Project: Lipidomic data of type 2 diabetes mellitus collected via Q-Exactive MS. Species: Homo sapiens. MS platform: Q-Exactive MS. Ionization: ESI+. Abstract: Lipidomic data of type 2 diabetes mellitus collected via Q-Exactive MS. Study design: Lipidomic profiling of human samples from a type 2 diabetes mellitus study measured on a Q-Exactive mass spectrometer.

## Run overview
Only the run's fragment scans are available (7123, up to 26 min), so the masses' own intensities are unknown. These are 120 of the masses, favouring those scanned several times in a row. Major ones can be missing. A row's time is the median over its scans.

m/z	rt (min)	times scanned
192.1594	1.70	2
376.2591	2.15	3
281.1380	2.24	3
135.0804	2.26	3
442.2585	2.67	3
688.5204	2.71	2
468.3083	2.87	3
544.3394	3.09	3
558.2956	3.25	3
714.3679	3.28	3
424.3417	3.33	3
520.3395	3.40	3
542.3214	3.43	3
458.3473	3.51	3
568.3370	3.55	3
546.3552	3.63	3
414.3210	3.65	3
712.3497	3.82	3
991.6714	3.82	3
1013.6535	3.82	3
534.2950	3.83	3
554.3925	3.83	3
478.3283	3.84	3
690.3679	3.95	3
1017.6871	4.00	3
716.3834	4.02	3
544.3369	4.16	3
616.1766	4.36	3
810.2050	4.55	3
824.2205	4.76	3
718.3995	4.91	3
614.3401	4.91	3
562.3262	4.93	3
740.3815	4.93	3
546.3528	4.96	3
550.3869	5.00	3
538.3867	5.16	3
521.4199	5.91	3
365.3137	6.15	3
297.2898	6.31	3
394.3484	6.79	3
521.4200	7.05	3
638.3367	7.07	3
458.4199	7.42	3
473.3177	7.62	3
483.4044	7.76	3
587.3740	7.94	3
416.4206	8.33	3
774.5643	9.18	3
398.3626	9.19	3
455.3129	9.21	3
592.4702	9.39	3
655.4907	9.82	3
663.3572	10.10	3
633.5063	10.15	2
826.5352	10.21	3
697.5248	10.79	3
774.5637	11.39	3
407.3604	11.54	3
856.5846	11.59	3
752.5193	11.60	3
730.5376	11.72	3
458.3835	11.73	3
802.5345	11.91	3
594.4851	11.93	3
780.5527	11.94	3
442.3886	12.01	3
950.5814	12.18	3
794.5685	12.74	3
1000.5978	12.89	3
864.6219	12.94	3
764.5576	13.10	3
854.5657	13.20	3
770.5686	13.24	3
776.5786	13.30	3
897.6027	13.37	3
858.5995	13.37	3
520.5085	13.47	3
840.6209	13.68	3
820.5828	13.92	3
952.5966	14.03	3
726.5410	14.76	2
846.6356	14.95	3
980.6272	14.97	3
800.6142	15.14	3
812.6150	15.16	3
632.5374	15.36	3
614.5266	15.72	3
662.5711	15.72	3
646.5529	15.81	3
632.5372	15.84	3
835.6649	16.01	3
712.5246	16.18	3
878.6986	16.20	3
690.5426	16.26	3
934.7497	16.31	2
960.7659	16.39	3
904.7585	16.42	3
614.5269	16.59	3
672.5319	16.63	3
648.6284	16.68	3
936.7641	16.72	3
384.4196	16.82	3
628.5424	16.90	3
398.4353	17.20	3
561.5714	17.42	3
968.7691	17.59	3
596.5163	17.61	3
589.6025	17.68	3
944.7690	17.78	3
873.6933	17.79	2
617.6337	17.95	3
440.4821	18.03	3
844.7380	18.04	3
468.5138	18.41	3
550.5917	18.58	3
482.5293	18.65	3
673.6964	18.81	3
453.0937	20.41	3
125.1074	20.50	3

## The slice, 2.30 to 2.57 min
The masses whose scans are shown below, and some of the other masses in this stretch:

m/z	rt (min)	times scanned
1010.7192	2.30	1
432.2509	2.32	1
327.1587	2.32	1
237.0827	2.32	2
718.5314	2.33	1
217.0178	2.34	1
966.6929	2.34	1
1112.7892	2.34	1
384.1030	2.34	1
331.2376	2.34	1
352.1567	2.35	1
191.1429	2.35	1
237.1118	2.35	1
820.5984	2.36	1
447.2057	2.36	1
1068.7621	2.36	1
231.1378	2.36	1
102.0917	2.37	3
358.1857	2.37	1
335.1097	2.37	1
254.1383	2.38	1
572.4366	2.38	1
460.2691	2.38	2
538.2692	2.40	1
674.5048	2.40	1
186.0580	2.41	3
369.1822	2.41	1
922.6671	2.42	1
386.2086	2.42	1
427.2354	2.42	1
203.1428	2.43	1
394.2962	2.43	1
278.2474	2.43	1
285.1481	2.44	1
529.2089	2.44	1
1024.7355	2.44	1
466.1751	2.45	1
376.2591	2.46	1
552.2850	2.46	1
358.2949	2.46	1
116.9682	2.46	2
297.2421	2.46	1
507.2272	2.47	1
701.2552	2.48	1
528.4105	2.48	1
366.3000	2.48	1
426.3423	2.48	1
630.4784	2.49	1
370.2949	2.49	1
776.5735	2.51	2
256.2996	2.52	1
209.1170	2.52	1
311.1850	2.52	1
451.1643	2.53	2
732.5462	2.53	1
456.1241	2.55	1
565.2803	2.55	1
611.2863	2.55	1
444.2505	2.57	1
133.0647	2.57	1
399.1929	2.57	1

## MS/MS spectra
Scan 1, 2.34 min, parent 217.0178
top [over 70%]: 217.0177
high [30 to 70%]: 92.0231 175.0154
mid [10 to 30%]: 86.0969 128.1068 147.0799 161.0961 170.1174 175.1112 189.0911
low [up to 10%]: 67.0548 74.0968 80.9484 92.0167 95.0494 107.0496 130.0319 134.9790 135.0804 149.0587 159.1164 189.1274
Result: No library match. Formula: undetermined. Fragments with one fitting formula: 107.0496 C7H7O+, 95.0494 C6H7O+, 67.0548 C5H7+.

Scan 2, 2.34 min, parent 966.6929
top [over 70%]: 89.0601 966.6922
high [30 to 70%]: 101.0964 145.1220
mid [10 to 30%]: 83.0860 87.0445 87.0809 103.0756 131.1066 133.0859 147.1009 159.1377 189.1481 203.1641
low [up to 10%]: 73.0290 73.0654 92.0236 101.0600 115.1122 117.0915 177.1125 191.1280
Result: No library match. Formula: undetermined. Fragments with one fitting formula: 133.0859 C6H13O3+, 131.1066 C7H15O2+, 103.0756 C5H11O2+, 101.0964 C6H13O+, 101.0600 C5H9O2+, 89.0601 C4H9O2+, 87.0809 C5H11O+, 87.0445 C4H7O2+, 83.0860 C6H11+, 73.0290 C3H5O2+. Possible markers: 133.0859 (polyethylene glycol unit), 89.0601 (polyethylene glycol unit).

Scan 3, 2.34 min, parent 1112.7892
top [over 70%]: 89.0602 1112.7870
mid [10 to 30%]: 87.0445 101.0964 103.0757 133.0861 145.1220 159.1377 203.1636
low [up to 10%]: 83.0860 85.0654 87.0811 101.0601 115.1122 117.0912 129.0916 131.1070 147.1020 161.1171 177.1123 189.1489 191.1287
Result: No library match. Formula: undetermined. Fragments with one fitting formula: 147.1020 C7H15O3+, 133.0861 C6H13O3+, 131.1070 C7H15O2+, 115.1122 C7H15O+, 103.0757 C5H11O2+, 101.0964 C6H13O+, 101.0601 C5H9O2+, 89.0602 C4H9O2+, 87.0811 C5H11O+, 87.0445 C4H7O2+, 83.0860 C6H11+. Possible markers: 133.0861 (polyethylene glycol unit), 89.0602 (polyethylene glycol unit).

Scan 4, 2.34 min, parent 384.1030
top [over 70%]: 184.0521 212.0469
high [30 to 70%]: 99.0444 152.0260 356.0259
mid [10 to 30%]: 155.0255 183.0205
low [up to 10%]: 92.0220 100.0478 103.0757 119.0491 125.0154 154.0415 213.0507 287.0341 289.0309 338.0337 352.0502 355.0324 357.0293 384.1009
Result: Likely formula C18H22ClNO4S ([M+H]+, ion C18H23ClNO4S+). Class: Carboxylic acids and derivatives.
Ranked candidates for C18H22ClNO4S [M+H]+:
CCOC(=O)CC1=C(S)CCN(C(C(=O)OC)c2ccccc2Cl)C1 (in silico), p=0.13
COC(=O)CC1=C(CS)CCN(C(C(=O)OC)c2ccccc2Cl)C1, p=0.04
something else, p=0.83
Peak formulas, by exact mass:
99.0444 = C5H7O2+
103.0757 = C5H11O2+
119.0491 = C8H7O+
125.0154 = C7H6Cl+
152.0260 = C8H7ClN+
155.0255 = C8H8ClO+
183.0205 = C9H8ClO2+
184.0521 = C9H11ClNO+
212.0469 = C10H11ClNO2+
289.0309 = C12H14ClO4S+ (C6H9N lost)
384.1009 = precursor

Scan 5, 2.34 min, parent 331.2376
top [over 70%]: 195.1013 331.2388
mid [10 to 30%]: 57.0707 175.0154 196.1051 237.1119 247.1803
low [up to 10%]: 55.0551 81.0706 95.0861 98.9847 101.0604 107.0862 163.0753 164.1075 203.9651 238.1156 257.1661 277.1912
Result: Ion formula probably C20H31N2O2+. This scan alone may not settle the call. Much of the strong signal is not assigned to this ion.

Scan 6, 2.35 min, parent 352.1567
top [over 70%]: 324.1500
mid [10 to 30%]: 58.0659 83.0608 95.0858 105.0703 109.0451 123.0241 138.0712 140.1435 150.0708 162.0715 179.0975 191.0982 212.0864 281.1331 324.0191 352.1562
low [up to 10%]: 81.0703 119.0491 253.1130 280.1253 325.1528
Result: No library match. Formula: undetermined. Fragments with one fitting formula: 140.1435 C9H18N+, 119.0491 C8H7O+, 105.0703 C8H9+, 95.0858 C7H11+, 83.0608 C4H7N2+, 81.0703 C6H9+.

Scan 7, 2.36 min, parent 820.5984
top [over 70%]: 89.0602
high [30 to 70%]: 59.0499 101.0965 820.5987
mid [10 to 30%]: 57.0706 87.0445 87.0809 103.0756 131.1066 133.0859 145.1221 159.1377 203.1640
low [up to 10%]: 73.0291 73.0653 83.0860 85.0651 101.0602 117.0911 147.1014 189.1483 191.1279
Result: Ion formula probably C40H86NO15+.
Peak formulas, by exact mass:
57.0706 = C4H9+
59.0499 = C3H7O+
73.0291 = C3H5O2+
73.0653 = C4H9O+
83.0860 = C6H11+
85.0651 = C5H9O+
87.0445 = C4H7O2+
87.0809 = C5H11O+
89.0602 = C4H9O2+
101.0602 = C5H9O2+
101.0965 = C6H13O+
103.0756 = C5H11O2+
117.0911 = C6H13O2+
131.1066 = C7H15O2+
133.0859 = C6H13O3+
145.1221 = C8H17O2+
147.1014 = C7H15O3+
159.1377 = C9H19O2+
189.1483 = C10H21O3+
191.1279 = C9H19O4+
203.1640 = C11H23O3+
820.5987 = precursor

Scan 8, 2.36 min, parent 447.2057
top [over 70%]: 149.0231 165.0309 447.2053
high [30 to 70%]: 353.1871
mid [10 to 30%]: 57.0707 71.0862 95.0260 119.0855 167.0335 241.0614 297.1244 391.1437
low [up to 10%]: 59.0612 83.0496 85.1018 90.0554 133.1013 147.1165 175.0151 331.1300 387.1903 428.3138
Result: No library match. Formula: undetermined. Precursor loses C4H8 to 391.1437. Fragments with one fitting formula: 133.1013 C10H13+, 119.0855 C9H11+, 90.0554 C3H8NO2+, 85.1018 C6H13+, 71.0862 C5H11+.

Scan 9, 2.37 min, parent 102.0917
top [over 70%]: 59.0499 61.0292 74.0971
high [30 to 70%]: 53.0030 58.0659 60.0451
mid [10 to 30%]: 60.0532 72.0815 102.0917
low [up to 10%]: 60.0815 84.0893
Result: Ion formula probably C5H12NO+. Possibly formed in the source.
Peak formulas, by exact mass:
58.0659 = C3H8N+ (C2H4O lost)
59.0499 = C3H7O+ (C2H5N lost)
60.0451 = C2H6NO+ (C3H6 lost)
60.0815 = C3H10N+ (C2H2O lost)
72.0815 = C4H10N+ (CH2O lost)
74.0971 = C4H12N+ (CO lost)
102.0917 = precursor

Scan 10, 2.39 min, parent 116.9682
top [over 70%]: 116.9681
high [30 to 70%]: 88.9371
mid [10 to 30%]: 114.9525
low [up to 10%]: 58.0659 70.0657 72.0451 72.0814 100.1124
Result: Reads as inorganic or metal-containing ion.

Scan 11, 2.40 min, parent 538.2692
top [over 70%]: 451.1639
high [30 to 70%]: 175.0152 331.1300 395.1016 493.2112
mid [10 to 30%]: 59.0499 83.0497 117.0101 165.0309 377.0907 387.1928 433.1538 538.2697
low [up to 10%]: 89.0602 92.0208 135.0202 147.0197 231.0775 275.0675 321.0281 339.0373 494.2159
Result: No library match. Formula: undetermined. Fragments with one fitting formula: 89.0602 C4H9O2+, 83.0497 C5H7O+.

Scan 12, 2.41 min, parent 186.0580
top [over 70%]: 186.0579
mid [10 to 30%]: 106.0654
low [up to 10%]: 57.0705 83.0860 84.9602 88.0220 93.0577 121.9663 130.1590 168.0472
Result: Ion formula probably C8H12NO2S+.
Peak formulas, by exact mass:
57.0705 = C4H9+
83.0860 = C6H11+
88.0220 = C3H6NS+ (C5H6O2 lost)
93.0577 = C6H7N+•
106.0654 = C7H8N+ (CH4O2S lost)
168.0472 = C8H10NOS+ (H2O lost)
186.0579 = precursor

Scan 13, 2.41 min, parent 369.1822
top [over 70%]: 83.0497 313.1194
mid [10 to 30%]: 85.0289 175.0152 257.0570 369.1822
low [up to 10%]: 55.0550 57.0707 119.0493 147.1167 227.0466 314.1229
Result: Ion formula probably C21H25N2O4+. This scan alone may not settle the call.
Peak formulas, by exact mass:
55.0550 = C4H7+
57.0707 = C4H9+
83.0497 = C5H7O+
85.0289 = C4H5O2+
227.0466 = C12H7N2O3+
257.0570 = C13H9N2O4+
313.1194 = C17H17N2O4+ (C4H8 lost)
369.1822 = precursor

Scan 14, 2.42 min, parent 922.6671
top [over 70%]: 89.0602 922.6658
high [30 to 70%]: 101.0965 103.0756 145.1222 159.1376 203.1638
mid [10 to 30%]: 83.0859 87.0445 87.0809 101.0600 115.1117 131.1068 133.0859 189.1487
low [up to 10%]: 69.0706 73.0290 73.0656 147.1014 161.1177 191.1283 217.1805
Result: Ion formula probably C45H96NO17+.
Peak formulas, by exact mass:
69.0706 = C5H9+
73.0290 = C3H5O2+
73.0656 = C4H9O+
83.0859 = C6H11+
87.0445 = C4H7O2+
87.0809 = C5H11O+
89.0602 = C4H9O2+
101.0600 = C5H9O2+
101.0965 = C6H13O+
103.0756 = C5H11O2+
115.1117 = C7H15O+
131.1068 = C7H15O2+
133.0859 = C6H13O3+
145.1222 = C8H17O2+
147.1014 = C7H15O3+
159.1376 = C9H19O2+
161.1177 = C8H17O3+
189.1487 = C10H21O3+
191.1283 = C9H19O4+
203.1638 = C11H23O3+
217.1805 = C12H25O3+
922.6658 = precursor

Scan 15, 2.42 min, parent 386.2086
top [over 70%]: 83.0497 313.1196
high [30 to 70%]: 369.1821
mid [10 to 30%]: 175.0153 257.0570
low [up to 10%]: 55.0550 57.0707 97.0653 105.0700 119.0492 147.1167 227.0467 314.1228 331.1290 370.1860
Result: Ion formula probably C19H33NO5P+.

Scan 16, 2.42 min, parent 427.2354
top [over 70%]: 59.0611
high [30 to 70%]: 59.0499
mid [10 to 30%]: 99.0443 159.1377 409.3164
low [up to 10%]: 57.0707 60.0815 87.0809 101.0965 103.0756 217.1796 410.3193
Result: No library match. Formula: undetermined. Fragments with one fitting formula: 103.0756 C5H11O2+, 101.0965 C6H13O+, 99.0443 C5H7O2+, 87.0809 C5H11O+.

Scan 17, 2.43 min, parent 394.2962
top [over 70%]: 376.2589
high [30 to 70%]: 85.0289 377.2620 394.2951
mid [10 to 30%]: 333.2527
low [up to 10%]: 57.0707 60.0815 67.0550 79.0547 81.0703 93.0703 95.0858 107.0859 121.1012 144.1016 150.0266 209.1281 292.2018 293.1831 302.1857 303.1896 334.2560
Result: Ion formula probably C23H40NO4+.

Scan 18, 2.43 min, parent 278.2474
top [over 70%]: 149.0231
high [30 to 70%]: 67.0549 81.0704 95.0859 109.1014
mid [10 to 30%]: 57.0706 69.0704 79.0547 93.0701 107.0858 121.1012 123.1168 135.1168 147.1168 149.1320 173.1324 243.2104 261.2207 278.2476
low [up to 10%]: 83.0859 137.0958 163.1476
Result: Ion formula probably C18H32NO+.
Peak formulas, by exact mass:
57.0706 = C4H9+
67.0549 = C5H7+
69.0704 = C5H9+
79.0547 = C6H7+
81.0704 = C6H9+
83.0859 = C6H11+
93.0701 = C7H9+
95.0859 = C7H11+
107.0858 = C8H11+
109.1014 = C8H13+
121.1012 = C9H13+
123.1168 = C9H15+
135.1168 = C10H15+
137.0958 = C9H13O+
147.1168 = C11H15+
149.1320 = C11H17+
163.1476 = C12H19+
243.2104 = C18H27+ (H2O + NH3 lost)
278.2476 = precursor

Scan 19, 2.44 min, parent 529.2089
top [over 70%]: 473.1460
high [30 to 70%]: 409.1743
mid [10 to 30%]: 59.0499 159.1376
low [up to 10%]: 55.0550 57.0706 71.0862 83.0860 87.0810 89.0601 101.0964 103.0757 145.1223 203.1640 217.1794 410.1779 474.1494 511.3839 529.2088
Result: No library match. Formula: undetermined. Fragments with one fitting formula: 103.0757 C5H11O2+, 101.0964 C6H13O+, 89.0601 C4H9O2+.

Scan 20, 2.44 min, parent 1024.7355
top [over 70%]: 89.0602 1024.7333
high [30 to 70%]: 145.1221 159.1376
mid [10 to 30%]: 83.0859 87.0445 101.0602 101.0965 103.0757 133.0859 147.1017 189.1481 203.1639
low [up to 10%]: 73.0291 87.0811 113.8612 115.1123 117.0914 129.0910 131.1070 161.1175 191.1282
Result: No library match. Formula: undetermined. Fragments with one fitting formula: 161.1175 C8H17O3+, 147.1017 C7H15O3+, 133.0859 C6H13O3+, 131.1070 C7H15O2+, 129.0910 C7H13O2+, 103.0757 C5H11O2+, 101.0965 C6H13O+, 101.0602 C5H9O2+, 89.0602 C4H9O2+, 87.0811 C5H11O+, 87.0445 C4H7O2+, 83.0859 C6H11+, 73.0291 C3H5O2+. Possible markers: 89.0602 (polyethylene glycol unit).

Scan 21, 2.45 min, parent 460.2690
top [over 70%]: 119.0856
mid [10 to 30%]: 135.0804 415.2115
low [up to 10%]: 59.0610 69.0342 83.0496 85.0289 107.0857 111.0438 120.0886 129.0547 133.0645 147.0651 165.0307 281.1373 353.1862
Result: Likely formula C26H34O6 ([M+NH4]+, ion C26H38NO6+). This scan alone may not settle the call.
Peak formulas, by exact mass:
69.0342 = C4H5O+
107.0857 = C8H11+
119.0856 = C9H11+
135.0804 = C9H11O+
415.2115 = C24H31O6+ (C2H7N lost)

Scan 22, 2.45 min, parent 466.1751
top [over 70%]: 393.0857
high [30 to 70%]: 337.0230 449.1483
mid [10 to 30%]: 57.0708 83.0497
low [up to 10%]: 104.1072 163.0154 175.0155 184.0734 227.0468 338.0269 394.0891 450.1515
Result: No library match. Formula: undetermined. Fragments with one fitting formula: 83.0497 C5H7O+.

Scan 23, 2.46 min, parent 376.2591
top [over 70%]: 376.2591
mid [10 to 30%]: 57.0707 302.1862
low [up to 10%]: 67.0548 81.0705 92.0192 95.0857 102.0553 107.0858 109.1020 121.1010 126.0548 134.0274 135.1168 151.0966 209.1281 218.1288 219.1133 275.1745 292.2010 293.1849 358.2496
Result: [M+H]+ of C21H33N3O3, probably CC(C)(C)C(=O)Nc1cc(NC(=O)C(C)(C)C)cc(NC(=O)C(C)(C)C)c1. Class: Benzene and substituted derivatives.
Ranked candidates for C21H33N3O3 [M+H]+:
CC(C)(C)C(=O)Nc1cc(NC(=O)C(C)(C)C)cc(NC(=O)C(C)(C)C)c1, p=0.72
something else, p=0.28
Peak formulas, by exact mass:
57.0707 = C4H9+ (piece *C(C)(C)C)
67.0548 = C5H7+
81.0705 = C6H9+
95.0857 = C7H11+
102.0553 = C4H8NO2+
107.0858 = C8H11+
109.1020 = C8H13+
121.1010 = C9H13+
126.0548 = C6H8NO2+
135.1168 = C10H15+
209.1281 = C11H17N2O2+
218.1288 = C12H16N3O+
219.1133 = C12H15N2O2+
302.1862 = C17H24N3O2+ (C4H10O lost)
358.2496 = C21H32N3O2+ (H2O lost)
376.2591 = precursor

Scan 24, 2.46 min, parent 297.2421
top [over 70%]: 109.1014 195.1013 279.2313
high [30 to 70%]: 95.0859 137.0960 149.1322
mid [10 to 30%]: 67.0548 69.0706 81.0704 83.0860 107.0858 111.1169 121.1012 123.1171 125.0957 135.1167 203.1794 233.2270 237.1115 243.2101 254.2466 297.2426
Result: Ion formula C18H33O3+; adduct and structure open.
Peak formulas, by exact mass:
67.0548 = C5H7+
69.0706 = C5H9+
81.0704 = C6H9+
83.0860 = C6H11+
95.0859 = C7H11+
107.0858 = C8H11+
109.1014 = C8H13+
111.1169 = C8H15+
121.1012 = C9H13+
123.1171 = C9H15+
125.0957 = C8H13O+
135.1167 = C10H15+
137.0960 = C9H13O+
149.1322 = C11H17+
203.1794 = C15H23+
233.2270 = C17H29+ (CH2O2 + H2O lost)
297.2426 = precursor

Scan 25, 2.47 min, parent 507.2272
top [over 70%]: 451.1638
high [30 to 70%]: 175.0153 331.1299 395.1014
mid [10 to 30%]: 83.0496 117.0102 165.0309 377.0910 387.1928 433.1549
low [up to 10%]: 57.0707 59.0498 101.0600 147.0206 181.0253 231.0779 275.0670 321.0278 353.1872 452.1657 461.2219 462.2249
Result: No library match. Formula: undetermined. Fragments with one fitting formula: 83.0496 C5H7O+, 59.0498 C3H7O+.

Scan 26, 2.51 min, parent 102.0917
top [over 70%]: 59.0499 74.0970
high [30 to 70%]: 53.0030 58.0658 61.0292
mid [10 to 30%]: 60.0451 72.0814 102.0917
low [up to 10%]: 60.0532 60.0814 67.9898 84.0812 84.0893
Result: Ion formula probably C5H12NO+.
Peak formulas, by exact mass:
58.0658 = C3H8N+ (C2H4O lost)
59.0499 = C3H7O+ (C2H5N lost)
60.0451 = C2H6NO+ (C3H6 lost)
60.0814 = C3H10N+ (C2H2O lost)
72.0814 = C4H10N+ (CH2O lost)
74.0970 = C4H12N+ (CO lost)
84.0812 = C5H10N+ (H2O lost)
102.0917 = precursor

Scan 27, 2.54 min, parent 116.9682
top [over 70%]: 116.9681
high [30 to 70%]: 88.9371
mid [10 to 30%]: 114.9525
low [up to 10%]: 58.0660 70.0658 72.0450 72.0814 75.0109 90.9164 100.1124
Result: Reads as inorganic or metal-containing ion.

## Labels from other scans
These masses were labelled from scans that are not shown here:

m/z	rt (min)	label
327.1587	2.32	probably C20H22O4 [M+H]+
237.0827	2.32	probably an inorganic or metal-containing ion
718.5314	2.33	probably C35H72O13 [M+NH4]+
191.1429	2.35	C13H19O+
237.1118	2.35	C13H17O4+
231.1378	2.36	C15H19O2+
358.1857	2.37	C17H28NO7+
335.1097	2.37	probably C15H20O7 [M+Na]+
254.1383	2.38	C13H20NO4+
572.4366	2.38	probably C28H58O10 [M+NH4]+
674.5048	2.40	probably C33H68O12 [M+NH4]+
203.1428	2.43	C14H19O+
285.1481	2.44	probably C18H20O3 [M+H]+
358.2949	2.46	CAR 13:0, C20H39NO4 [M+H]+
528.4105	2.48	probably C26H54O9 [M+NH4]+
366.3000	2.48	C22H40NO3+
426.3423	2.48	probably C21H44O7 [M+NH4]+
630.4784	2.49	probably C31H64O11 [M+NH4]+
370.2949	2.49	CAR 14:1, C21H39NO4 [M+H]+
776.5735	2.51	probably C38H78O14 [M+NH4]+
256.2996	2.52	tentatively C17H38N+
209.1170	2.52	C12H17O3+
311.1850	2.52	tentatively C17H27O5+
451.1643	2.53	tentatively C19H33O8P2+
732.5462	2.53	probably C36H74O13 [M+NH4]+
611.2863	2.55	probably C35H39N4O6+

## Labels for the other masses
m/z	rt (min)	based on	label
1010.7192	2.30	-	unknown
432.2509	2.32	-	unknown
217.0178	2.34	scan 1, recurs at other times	unknown (perhaps background, or a peak's tail)
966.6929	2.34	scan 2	unknown
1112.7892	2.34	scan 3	unknown
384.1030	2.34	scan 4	probably C18H22ClNO4S [M+H]+
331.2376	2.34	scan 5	tentatively C20H31N2O2+ (the spectrum may be mixed)
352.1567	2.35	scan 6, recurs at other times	unknown (perhaps background, or a peak's tail)
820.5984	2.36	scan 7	tentatively C40H86NO15+
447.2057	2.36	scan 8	unknown
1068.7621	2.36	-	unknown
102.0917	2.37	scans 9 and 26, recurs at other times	tentatively C5H12NO+ (perhaps background, or a peak's tail)
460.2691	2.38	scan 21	probably C26H34O6 [M+NH4]+
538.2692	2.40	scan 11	unknown
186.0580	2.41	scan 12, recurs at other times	tentatively C8H12NO2S+ (perhaps background, or a peak's tail)
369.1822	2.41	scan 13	tentatively C21H25N2O4+
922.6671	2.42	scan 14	tentatively C45H96NO17+
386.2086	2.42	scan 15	tentatively C19H33NO5P+
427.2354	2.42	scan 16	unknown
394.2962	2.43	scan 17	tentatively C23H40NO4+
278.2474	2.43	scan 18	tentatively C18H32NO+
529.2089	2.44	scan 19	unknown
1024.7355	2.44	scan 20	unknown
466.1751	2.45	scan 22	unknown
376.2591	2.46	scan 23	likely CC(C)(C)C(=O)Nc1cc(NC(=O)C(C)(C)C)cc(NC(=O)C(C)(C)C)c1, C21H33N3O3 [M+H]+, usually a lab contaminant
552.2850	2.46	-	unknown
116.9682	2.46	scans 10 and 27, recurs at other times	probably an inorganic or metal-containing ion (perhaps background, or a peak's tail)
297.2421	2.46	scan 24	C18H33O3+
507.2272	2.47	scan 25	unknown
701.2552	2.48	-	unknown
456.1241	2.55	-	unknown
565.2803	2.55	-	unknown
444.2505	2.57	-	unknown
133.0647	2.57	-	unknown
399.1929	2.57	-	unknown